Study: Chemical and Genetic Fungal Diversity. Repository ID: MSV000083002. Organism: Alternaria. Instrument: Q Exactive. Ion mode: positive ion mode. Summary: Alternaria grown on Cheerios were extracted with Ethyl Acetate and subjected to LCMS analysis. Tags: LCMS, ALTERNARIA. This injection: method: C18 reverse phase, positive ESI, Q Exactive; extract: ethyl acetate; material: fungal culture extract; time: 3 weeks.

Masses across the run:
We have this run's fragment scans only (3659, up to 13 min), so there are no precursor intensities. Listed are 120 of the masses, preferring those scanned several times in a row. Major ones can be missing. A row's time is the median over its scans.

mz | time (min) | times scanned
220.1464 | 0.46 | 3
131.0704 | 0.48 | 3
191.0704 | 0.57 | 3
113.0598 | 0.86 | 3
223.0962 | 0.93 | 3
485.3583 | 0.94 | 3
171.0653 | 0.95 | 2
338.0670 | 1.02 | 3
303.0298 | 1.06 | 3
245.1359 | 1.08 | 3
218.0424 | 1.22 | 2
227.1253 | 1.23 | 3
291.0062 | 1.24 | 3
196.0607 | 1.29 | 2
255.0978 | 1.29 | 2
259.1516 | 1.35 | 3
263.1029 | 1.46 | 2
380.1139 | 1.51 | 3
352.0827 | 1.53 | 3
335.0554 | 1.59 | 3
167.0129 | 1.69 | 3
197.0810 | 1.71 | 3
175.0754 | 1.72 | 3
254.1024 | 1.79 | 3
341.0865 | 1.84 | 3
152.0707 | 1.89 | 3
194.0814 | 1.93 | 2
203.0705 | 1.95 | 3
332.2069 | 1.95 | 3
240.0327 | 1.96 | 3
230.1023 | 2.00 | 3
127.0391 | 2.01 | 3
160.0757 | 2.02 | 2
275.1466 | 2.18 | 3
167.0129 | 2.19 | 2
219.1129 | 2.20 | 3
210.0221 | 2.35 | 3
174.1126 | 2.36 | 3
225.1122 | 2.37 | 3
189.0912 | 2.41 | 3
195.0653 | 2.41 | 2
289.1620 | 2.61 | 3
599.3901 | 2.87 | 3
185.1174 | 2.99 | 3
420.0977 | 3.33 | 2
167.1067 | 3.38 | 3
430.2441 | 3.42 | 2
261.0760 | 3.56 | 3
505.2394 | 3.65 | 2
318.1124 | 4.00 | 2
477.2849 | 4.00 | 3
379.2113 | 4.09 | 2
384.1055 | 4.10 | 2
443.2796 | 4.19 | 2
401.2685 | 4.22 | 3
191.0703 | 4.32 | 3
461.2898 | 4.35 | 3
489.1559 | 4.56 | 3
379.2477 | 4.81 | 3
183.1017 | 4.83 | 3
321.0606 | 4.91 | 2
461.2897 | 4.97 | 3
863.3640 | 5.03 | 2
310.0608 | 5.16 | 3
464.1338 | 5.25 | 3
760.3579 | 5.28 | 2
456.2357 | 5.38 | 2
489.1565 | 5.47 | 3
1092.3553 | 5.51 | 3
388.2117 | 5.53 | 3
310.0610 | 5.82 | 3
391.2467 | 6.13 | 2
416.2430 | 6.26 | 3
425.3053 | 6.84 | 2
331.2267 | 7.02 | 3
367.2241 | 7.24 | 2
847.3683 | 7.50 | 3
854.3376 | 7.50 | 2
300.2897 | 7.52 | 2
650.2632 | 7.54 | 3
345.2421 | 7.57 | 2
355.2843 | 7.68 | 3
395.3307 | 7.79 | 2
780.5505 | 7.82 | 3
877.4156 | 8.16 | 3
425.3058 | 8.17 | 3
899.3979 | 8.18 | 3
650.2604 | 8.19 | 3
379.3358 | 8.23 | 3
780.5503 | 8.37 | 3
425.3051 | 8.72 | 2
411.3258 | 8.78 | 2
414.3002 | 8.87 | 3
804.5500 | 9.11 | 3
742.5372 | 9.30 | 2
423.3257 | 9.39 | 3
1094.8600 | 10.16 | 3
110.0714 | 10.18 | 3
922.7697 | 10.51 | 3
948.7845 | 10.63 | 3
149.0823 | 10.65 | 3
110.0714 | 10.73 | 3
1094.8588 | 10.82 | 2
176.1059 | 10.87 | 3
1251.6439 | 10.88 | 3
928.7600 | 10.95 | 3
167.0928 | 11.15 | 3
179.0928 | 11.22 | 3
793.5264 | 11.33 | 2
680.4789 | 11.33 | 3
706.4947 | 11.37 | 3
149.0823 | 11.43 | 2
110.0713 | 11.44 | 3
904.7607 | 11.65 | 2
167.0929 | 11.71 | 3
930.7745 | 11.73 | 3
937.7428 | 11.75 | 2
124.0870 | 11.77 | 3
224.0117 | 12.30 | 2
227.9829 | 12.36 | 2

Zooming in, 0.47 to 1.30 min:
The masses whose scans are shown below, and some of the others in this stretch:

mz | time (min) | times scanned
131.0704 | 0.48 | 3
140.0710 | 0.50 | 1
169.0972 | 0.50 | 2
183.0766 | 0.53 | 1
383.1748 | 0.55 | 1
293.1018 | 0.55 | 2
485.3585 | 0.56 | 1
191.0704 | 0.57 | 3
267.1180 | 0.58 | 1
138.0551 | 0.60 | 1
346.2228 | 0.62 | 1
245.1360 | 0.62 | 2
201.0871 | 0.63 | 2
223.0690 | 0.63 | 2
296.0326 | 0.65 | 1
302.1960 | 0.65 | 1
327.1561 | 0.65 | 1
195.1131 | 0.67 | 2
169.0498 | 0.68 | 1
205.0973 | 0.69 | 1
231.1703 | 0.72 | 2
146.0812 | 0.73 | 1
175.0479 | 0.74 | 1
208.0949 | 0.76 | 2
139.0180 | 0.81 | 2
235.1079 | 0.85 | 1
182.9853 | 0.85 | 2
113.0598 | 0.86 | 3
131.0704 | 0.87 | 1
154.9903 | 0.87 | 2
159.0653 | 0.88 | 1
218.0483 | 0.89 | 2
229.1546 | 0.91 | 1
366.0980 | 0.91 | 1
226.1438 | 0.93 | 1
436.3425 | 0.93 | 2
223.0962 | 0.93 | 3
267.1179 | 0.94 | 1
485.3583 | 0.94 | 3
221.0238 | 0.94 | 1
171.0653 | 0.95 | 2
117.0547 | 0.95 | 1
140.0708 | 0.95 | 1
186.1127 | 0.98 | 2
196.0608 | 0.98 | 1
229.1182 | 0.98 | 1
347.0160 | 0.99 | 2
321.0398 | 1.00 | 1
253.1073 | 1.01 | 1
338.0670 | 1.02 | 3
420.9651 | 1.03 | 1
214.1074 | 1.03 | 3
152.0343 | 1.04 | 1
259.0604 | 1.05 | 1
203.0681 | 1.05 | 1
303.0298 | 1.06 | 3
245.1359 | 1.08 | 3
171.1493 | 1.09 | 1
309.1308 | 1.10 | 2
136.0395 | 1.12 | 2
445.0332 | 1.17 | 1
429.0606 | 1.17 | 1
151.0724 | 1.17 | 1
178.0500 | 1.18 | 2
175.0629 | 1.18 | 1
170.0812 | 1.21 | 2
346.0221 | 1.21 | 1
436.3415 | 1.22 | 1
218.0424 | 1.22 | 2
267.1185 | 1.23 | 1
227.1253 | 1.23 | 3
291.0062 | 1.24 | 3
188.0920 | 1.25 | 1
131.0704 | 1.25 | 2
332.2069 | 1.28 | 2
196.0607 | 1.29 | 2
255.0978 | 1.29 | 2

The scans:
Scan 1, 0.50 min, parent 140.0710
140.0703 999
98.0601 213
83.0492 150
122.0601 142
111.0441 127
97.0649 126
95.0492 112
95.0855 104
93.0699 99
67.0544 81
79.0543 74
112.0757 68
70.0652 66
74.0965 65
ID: Ion formula C7H10NO2+; adduct and structure open. May be an in-source fragment. Estimated probability 0.95.
Annotated peaks:
- 140.0703 C7H10NO2+ precursor
- 122.0601 C7H8NO+ (H2O lost)
- 112.0757 C6H10NO+ (CO lost)
- 111.0441 C6H7O2+ (CH3N lost)
- 98.0601 C5H8NO+ (C2H2O lost)
- 97.0649 C6H9O+ (HNCO lost)
- 95.0492 C6H7O+ (CH3NO lost)
- 83.0492 C5H7O+ (C2H3NO lost)
- 79.0543 C6H7+ (CH3NO2 lost)
- 70.0652 C4H8N+ (C3H2O2 lost)
- 67.0544 C5H7+ (C2H3NO2 lost)

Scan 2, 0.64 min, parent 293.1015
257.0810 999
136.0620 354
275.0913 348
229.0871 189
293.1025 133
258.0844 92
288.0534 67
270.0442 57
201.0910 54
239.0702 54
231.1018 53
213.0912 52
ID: [M+H]+ of C15H16O6, probably Altenuene, COc1cc(O)c2c(c1)C1=CC(O)C(O)CC1(C)OC2=O. Estimated probability 0.90.
Annotated peaks:
- 293.1025 C15H17O6+ precursor
- 275.0913 C15H15O5+ (H2O lost)
- 257.0810 C15H13O4+ (2 H2O lost)
- 239.0702 C15H11O3+ (3 H2O lost)
- 231.1018 C14H15O3+ (CH2O3 lost)
- 213.0912 C14H13O2+ (CH4O4 lost)
- 201.0910 C13H13O2+ (C2H4O4 lost)
Possible structures for C15H16O6 [M+H]+ (probability):
- Altenuene, COc1cc(O)c2c(c1)C1=CC(O)C(O)CC1(C)OC2=O 90%
- not listed 10%

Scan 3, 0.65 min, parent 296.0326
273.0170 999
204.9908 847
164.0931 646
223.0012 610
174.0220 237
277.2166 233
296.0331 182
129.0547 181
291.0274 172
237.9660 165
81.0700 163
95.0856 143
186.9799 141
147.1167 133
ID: Tentative composition C9H16KNNaO4S+. This ion alone may not settle the call. Much of the strong signal is not assigned to this ion.

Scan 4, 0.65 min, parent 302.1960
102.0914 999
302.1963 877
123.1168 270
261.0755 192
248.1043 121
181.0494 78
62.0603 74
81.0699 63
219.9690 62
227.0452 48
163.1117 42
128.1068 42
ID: [M+H]+ of C15H27NO5; best candidate, uncertain: CC1(C)CC(OC(=O)CCC(=O)O)CC(C)(C)N1CCO. Estimated probability 0.60.
Annotated peaks:
- 302.1963 C15H28NO5+ precursor
- 163.1117 C11H15O+
- 128.1068 C7H14NO+ (C8H14O4 lost)
- 123.1168 C9H15+ (C6H13NO5 lost)
- 102.0914 C5H12NO+
- 81.0699 C6H9+
- 62.0603 C2H8NO+
Possible structures for C15H27NO5 [M+H]+ (probability):
- CC1(C)CC(OC(=O)CCC(=O)O)CC(C)(C)N1CCO 60%
- CC1(C)CC(O)CC(C)(C)N1CCOC(=O)CCC(=O)O 5%
- CCON1C(C)(C)CC(OC(=O)CCC(=O)O)CC1(C)C 4%
- CC(O)N1C(C)(C)CC(OC(=O)CCC(=O)O)CC1(C)C 3%
- not listed 28%

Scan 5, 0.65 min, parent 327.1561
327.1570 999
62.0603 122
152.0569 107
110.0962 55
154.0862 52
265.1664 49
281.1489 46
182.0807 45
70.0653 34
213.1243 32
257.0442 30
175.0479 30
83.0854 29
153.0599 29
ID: Small ions: 154.0862 C8H12NO2+, 110.0962 C7H12N+, 83.0854 C6H11+, 70.0653 C4H8N+, 62.0603 C2H8NO+. Formula: undetermined. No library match.

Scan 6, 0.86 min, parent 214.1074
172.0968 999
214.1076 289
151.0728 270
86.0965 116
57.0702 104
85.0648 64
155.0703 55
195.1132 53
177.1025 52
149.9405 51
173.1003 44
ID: Ion C10H16NO4+, likely [M+H]+ of C10H15NO4; structure open. Estimated probability 0.84.
Annotated peaks:
- 214.1076 C10H16NO4+ precursor
- 172.0968 C8H14NO3+ (C2H2O lost)
- 155.0703 C8H11O3+ (C2H5NO lost)
- 86.0965 C5H12N+ (C5H4O4 lost)
- 85.0648 C5H9O+ (C5H7NO3 lost)
- 57.0702 C4H9+ (C6H7NO4 lost)

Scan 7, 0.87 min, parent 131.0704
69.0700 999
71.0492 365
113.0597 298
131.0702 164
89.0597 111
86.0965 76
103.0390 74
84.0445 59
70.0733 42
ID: Level 2: Mevalolactone | C6H10O3 | [M+H]+ | CC1(O)CCOC(=O)C1. Compound class: Organoheterocyclic compounds > Lactones.
Annotated peaks:
- 131.0702 C6H11O3+ precursor
- 113.0597 C6H9O2+ (H2O lost)
- 103.0390 C4H7O3+ (C2H4 lost)
- 89.0597 C4H9O2+ (C2H2O lost)
- 71.0492 C4H7O+ (C2H4O2 lost)
- 69.0700 C5H9+ (CH2O3 lost)

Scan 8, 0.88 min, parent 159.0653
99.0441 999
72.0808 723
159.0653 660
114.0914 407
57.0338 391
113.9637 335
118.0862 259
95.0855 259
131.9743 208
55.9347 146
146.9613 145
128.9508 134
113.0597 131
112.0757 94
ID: Ion C7H11O4+, likely [M+H]+ of C7H10O4; structure open.

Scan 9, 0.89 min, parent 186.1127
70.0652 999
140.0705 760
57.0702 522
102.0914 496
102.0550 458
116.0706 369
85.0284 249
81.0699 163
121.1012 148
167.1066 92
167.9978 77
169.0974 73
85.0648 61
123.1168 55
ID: Ion C9H16NO3+, likely [M+H]+ of C9H15NO3; structure open. Estimated probability 0.87.
Annotated peaks:
- 140.0705 C7H10NO2+ (C2H6O lost)
- 116.0706 C5H10NO2+ (C4H6O lost)
- 102.0914 C5H12NO+ (C4H4O2 lost)
- 102.0550 C4H8NO2+ (C5H8O lost)
- 85.0648 C5H9O+ (C4H7NO2 lost)
- 85.0284 C4H5O2+ (C5H11NO lost)
- 81.0699 C6H9+ (C3H7NO3 lost)
- 70.0652 C4H8N+ (C5H8O3 lost)
- 57.0702 C4H9+ (C5H7NO3 lost)

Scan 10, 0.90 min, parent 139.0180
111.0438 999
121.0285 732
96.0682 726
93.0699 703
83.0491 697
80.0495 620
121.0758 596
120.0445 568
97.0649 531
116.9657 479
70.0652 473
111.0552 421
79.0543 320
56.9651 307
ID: Formula: undetermined. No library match.

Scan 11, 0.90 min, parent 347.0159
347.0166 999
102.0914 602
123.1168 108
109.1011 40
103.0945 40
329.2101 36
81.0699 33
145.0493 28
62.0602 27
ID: Small ions: 123.1168 C9H15+, 109.1011 C8H13+, 102.0914 C5H12NO+, 81.0699 C6H9+. Formula: undetermined. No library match.

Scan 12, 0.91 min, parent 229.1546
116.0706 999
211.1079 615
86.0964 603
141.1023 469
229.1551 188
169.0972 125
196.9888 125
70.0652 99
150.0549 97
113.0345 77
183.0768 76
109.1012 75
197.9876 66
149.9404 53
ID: Ion C11H21N2O3+, likely [M+H]+ of C11H20N2O3; structure open. Estimated probability 0.92. Class: Carboxylic acids and derivatives.
Annotated peaks:
- 229.1551 C11H21N2O3+ precursor
- 169.0972 C8H13N2O2+ (C3H8O lost)
- 141.1023 C7H13N2O+ (C4H8O2 lost)
- 116.0706 C5H10NO2+ (C6H11NO lost)
- 113.0345 C4H5N2O2+ (C7H16O lost)
- 109.1012 C8H13+ (C3H8N2O3 lost)
- 86.0964 C5H12N+ (C6H9NO3 lost)
- 70.0652 C4H8N+ (C7H13NO3 lost)

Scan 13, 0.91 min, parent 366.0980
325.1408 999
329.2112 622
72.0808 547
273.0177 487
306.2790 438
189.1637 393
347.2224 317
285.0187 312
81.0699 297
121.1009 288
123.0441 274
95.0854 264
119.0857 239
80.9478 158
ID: Small ions: 123.0441 C7H7O2+, 121.1009 C9H13+, 119.0857 C9H11+, 95.0854 C7H11+, 81.0699 C6H9+, 72.0808 C4H10N+. Formula: undetermined. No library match.

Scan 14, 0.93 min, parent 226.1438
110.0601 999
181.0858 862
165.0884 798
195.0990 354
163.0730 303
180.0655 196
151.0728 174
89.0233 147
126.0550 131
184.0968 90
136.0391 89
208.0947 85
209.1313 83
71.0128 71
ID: Ion C12H20NO3+, likely [M+H]+ of C12H19NO3; structure open. Estimated probability 0.74.
Annotated peaks:
- 184.0968 C9H14NO3+ (C3H6 lost)
- 181.0858 C10H13O3+ (C2H7N lost)
- 126.0550 C6H8NO2+ (C6H12O lost)
- 110.0601 C6H8NO+ (C6H12O2 lost)
- 89.0233 C3H5O3+ (C9H15N lost)
- 71.0128 C3H3O2+ (C9H17NO lost)

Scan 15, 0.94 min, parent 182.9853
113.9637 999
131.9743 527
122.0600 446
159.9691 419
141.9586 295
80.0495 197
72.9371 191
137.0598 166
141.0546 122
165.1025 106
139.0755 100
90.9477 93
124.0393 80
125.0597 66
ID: Reads as iron adduct ion (FeC5H7N2O2+). This scan alone may not settle the call. Estimated probability 0.92.

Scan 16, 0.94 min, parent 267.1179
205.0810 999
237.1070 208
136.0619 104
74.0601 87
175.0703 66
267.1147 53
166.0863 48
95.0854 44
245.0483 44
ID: Ion C8H16N6NaO3+, likely [M+Na]+ of C8H16N6O3; structure open. This scan alone may not settle the call. Estimated probability 0.73.
Annotated peaks:
- 267.1147 C8H16N6NaO3+ precursor
- 237.1070 C7H14N6NaO2+ (CH2O lost)
- 205.0810 C6H10N6NaO+ (C2H6O2 lost)
- 136.0619 C5H6N5+
- 74.0601 C3H8NO+ (C5H8N5NaO2 lost)
Possible structures for C8H16N6O3 [M+Na]+ (probability):
- COCN(COC)c1nc(N)nc(NCO)n1 34%
- COCNc1nc(NCO)nc(NCOC)n1 7%
- COCNc1nc(N)nc(N(CO)COC)n1 4%
- not listed 55%

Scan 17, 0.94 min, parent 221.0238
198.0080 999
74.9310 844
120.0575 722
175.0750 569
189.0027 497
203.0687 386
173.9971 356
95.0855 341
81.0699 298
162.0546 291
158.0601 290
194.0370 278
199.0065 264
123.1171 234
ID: Reads as calcium adduct ion (CaC5H12N3O2Cl+). Estimated probability 0.56.

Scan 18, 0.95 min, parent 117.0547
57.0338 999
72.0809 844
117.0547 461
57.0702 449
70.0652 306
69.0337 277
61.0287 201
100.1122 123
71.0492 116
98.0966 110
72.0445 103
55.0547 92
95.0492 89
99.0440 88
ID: Neutral losses: CH2O2 to 71.0492, C2H4O2 to 57.0338. Small ions: 99.0440 C5H7O2+, 72.0445 C3H6NO+, 71.0492 C4H7O+, 69.0337 C4H5O+, 61.0287 C2H5O2+, 57.0702 C4H9+, 57.0338 C3H5O+, 55.0547 C4H7+. Formula: undetermined. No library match.

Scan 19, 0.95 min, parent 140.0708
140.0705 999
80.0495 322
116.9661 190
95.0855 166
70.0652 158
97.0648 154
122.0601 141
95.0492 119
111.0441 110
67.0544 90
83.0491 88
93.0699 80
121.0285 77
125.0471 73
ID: Ion C7H10NO2+, likely [M+H]+ of C7H9NO2; structure open. Estimated probability 0.85.
Annotated peaks:
- 140.0705 C7H10NO2+ precursor
- 125.0471 C6H7NO2+•
- 122.0601 C7H8NO+ (H2O lost)
- 111.0441 C6H7O2+ (CH3N lost)
- 97.0648 C6H9O+ (HNCO lost)
- 95.0492 C6H7O+ (CH3NO lost)
- 83.0491 C5H7O+ (C2H3NO lost)
- 80.0495 C5H6N+ (C2H4O2 lost)
- 70.0652 C4H8N+ (C3H2O2 lost)
- 67.0544 C5H7+ (C2H3NO2 lost)

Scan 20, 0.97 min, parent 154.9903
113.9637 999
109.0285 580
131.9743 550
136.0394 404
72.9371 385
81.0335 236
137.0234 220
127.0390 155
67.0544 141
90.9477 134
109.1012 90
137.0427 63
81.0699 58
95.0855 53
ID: Reads as iron adduct ion (FeC4H7N2O+). Estimated probability 0.94.

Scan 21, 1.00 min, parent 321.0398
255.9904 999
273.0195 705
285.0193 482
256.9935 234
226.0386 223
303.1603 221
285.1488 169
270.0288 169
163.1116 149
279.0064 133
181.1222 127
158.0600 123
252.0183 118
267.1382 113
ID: Tentative composition C12H15Cl2N2O4+. Estimated probability 0.79.
Annotated peaks:
- 285.0193 C12H11Cl2N2O2+ (2 H2O lost)
- 279.0064 C10H11Cl2NO4+•
- 273.0195 C11H11Cl2N2O2+ (CH4O2 lost)
- 252.0183 C9H12Cl2NO3+ (C3H3NO lost)
- 226.0386 C11H11ClO3+•
- 163.1116 C11H15O+ (CCl2N2O3 lost)
- 158.0600 C10H8NO+

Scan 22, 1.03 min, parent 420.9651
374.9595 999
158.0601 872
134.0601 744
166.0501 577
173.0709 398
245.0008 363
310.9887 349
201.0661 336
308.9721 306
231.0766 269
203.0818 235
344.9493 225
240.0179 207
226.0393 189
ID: Neutral losses: CH2O2 to 374.9595. Ranked ion formulas (unconfirmed): C14H11Cl2N2O7S+, score 0.20. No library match.

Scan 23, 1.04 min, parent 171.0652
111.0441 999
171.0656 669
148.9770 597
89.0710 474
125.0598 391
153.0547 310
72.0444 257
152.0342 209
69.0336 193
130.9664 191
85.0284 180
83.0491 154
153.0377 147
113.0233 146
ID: Ion C8H11O4+, likely [M+H]+ of C8H10O4; structure open. Estimated probability 0.82.
Annotated peaks:
- 171.0656 C8H11O4+ precursor
- 153.0547 C8H9O3+ (H2O lost)
- 125.0598 C7H9O2+ (CH2O2 lost)
- 113.0233 C5H5O3+ (C3H6O lost)
- 111.0441 C6H7O2+ (C2H4O2 lost)
- 85.0284 C4H5O2+ (C4H6O2 lost)
- 83.0491 C5H7O+ (C3H4O3 lost)
- 69.0336 C4H5O+ (C4H6O3 lost)

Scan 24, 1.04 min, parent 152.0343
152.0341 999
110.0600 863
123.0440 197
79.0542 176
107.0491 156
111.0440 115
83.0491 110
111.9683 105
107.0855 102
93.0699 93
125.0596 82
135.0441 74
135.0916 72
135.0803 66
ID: Formula: undetermined. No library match.

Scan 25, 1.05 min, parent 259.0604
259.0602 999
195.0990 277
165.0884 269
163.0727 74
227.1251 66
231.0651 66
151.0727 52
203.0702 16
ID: Ion formula C14H11O5+; adduct and structure open. This scan alone may not settle the call.

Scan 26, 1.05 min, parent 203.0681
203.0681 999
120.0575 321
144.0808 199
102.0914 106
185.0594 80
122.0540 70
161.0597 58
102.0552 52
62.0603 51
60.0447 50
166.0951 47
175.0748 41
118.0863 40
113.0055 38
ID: Tentative composition C10H12NaO3+. This scan alone may not settle the call.

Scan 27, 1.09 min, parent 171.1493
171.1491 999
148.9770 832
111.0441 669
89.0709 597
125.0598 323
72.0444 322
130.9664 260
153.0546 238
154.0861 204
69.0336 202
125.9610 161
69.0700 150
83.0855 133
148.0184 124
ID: Tentative composition C9H19N2O+. This scan alone may not settle the call.

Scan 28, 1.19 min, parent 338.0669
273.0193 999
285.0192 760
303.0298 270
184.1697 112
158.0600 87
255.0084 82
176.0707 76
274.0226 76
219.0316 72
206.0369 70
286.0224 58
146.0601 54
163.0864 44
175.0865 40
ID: Ion C12H18Cl2N3O4+, likely [M+NH4]+ of C12H14Cl2N2O4; structure open. Estimated probability 0.86. Class: Benzene and substituted derivatives.
Annotated peaks:
- 303.0298 C12H13Cl2N2O3+ (H2O + NH3 lost)
- 285.0192 C12H11Cl2N2O2+ (2 H2O + NH3 lost)
- 273.0193 C11H11Cl2N2O2+
- 255.0084 C11H9Cl2N2O+
- 219.0316 C11H8ClN2O+
- 206.0369 C11H9ClNO+
- 176.0707 C10H10NO2+
- 175.0865 C10H11N2O+
- 163.0864 C9H11N2O+ (C3H7Cl2NO3 lost)
- 158.0600 C10H8NO+
- 146.0601 C9H8NO+
Possible structures for C12H14Cl2N2O4 [M+NH4]+ (probability):
- NC(=O)c1ccc(C(O)C(CO)NC(=O)C(Cl)Cl)cc1 18%
- O=CNc1ccc(C(O)C(CO)NC(=O)C(Cl)Cl)cc1 (in silico) 12%
- not listed 70%

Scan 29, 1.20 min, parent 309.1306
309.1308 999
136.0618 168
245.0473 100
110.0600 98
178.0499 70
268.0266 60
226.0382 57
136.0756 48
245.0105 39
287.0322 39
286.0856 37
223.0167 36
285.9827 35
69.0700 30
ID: Tentative composition C14H22NaO6+. This scan alone may not settle the call.

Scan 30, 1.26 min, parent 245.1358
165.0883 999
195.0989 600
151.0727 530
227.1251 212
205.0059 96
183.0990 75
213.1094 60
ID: Tentative composition C8H17N6O3+. This scan alone may not settle the call. Estimated probability 0.69.
Annotated peaks:
- 227.1251 C8H15N6O2+ (H2O lost)
- 213.1094 C7H13N6O2+ (CH4O lost)
- 195.0989 C7H11N6O+
- 183.0990 C6H11N6O+ (C2H6O2 lost)
- 165.0883 C6H9N6+
Possible structures for C8H16N6O3 [M+H]+ (probability):
- COCNc1nc(NCO)nc(NCOC)n1 25%
- COCN(COC)c1nc(N)nc(NCO)n1 11%
- not listed 64%

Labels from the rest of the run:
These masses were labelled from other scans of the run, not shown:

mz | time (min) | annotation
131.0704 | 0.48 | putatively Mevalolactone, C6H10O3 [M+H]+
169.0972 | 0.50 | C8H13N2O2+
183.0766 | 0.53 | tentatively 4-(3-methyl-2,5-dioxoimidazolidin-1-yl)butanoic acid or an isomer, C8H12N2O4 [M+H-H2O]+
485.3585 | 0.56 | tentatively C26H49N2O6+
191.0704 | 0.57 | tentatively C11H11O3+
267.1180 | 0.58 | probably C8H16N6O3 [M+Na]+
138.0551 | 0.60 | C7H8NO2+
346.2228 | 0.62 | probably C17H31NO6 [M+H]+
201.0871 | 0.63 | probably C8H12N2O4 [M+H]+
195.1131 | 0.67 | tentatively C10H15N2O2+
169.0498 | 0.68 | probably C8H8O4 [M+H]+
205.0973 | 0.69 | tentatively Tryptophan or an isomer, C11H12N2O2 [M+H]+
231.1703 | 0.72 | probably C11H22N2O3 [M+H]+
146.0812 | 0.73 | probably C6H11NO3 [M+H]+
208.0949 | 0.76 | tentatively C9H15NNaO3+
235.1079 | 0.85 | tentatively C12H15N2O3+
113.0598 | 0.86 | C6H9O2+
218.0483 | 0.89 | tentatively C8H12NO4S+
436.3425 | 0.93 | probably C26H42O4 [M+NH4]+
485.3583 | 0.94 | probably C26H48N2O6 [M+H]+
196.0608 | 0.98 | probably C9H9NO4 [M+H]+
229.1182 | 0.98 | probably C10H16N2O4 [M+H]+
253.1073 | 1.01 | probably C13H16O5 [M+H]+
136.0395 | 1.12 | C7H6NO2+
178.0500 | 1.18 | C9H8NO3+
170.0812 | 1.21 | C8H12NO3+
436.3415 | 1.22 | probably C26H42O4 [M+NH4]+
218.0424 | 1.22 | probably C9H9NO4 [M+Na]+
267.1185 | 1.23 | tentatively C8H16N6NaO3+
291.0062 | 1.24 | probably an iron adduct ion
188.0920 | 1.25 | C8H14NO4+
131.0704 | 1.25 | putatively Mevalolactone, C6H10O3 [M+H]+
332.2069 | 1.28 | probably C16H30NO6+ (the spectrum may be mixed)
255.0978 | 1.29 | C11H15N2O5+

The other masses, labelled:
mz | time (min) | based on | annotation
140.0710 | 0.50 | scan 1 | C7H10NO2+
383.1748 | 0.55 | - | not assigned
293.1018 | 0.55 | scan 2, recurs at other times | likely Altenuene, C15H16O6 [M+H]+ (perhaps background, or a peak's tail)
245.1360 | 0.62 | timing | probably [M+H]+ of the molecule that gives 267.1180 (C8H16N6O3)
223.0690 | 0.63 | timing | probably [M+Na]+ of the molecule that gives 201.0871 (C8H12N2O4)
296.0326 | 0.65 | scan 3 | tentatively C9H16KNNaO4S+ (the spectrum may be mixed)
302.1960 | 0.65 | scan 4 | tentatively CC1(C)CC(OC(=O)CCC(=O)O)CC(C)(C)N1CCO, C15H27NO5 [M+H]+, usually a lab contaminant
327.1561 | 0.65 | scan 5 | not assigned
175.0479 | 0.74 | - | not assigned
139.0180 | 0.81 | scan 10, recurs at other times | not assigned (perhaps background, or a peak's tail)
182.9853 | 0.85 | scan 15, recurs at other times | probably an iron adduct ion (perhaps background, or a peak's tail)
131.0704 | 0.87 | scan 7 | putatively Mevalolactone, C6H10O3 [M+H]+
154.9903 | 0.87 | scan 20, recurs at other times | probably an iron adduct ion (perhaps background, or a peak's tail)
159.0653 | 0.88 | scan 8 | probably C7H10O4 [M+H]+
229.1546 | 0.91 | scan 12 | probably C11H20N2O3 [M+H]+
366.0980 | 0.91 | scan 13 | not assigned
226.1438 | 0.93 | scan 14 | probably C12H19NO3 [M+H]+
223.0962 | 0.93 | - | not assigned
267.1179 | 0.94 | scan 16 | probably C8H16N6O3 [M+Na]+
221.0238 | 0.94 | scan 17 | probably a calcium adduct ion
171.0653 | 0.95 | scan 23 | probably C8H10O4 [M+H]+
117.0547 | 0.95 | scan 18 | not assigned
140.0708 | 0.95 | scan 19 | probably C7H9NO2 [M+H]+
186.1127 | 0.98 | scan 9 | probably C9H15NO3 [M+H]+
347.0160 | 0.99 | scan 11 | not assigned
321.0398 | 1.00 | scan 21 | tentatively C12H15Cl2N2O4+
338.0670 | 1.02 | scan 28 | probably C12H14Cl2N2O4 [M+NH4]+
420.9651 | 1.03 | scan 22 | not assigned
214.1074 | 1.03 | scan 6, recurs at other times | probably C10H15NO4 [M+H]+ (perhaps background, or a peak's tail)
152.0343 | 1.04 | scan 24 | not assigned
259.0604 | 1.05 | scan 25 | probably C14H11O5+
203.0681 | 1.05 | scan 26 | tentatively C10H12NaO3+
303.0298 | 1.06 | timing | probably [M+H-H2O]+ of the molecule that gives 338.0670 (C12H14Cl2N2O4)
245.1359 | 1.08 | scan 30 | tentatively C8H17N6O3+
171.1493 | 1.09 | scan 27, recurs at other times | tentatively C9H19N2O+ (perhaps background, or a peak's tail)
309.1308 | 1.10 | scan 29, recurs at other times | tentatively C14H22NaO6+ (perhaps background, or a peak's tail)
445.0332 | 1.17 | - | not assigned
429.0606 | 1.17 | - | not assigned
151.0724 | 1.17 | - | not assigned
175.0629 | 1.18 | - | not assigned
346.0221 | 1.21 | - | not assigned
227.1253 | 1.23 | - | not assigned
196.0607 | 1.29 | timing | probably [M+H]+ of the molecule that gives 218.0424 (C9H9NO4)

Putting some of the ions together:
- At 0.58 min, 2 masses probably come from one molecule, C8H16N6O3: 267.1180 [M+Na]+ and 245.1360 [M+H]+.
- At 0.63 min, 2 masses probably come from one molecule, C8H12N2O4: 201.0871 [M+H]+ and 223.0690 [M+Na]+.
- At 1.02 min, 2 masses probably come from one molecule, C12H14Cl2N2O4: 338.0670 [M+NH4]+ and 303.0298 [M+H-H2O]+.
- At 1.22 min, 2 masses probably come from one molecule, C9H9NO4: 218.0424 [M+Na]+ and 196.0607 [M+H]+.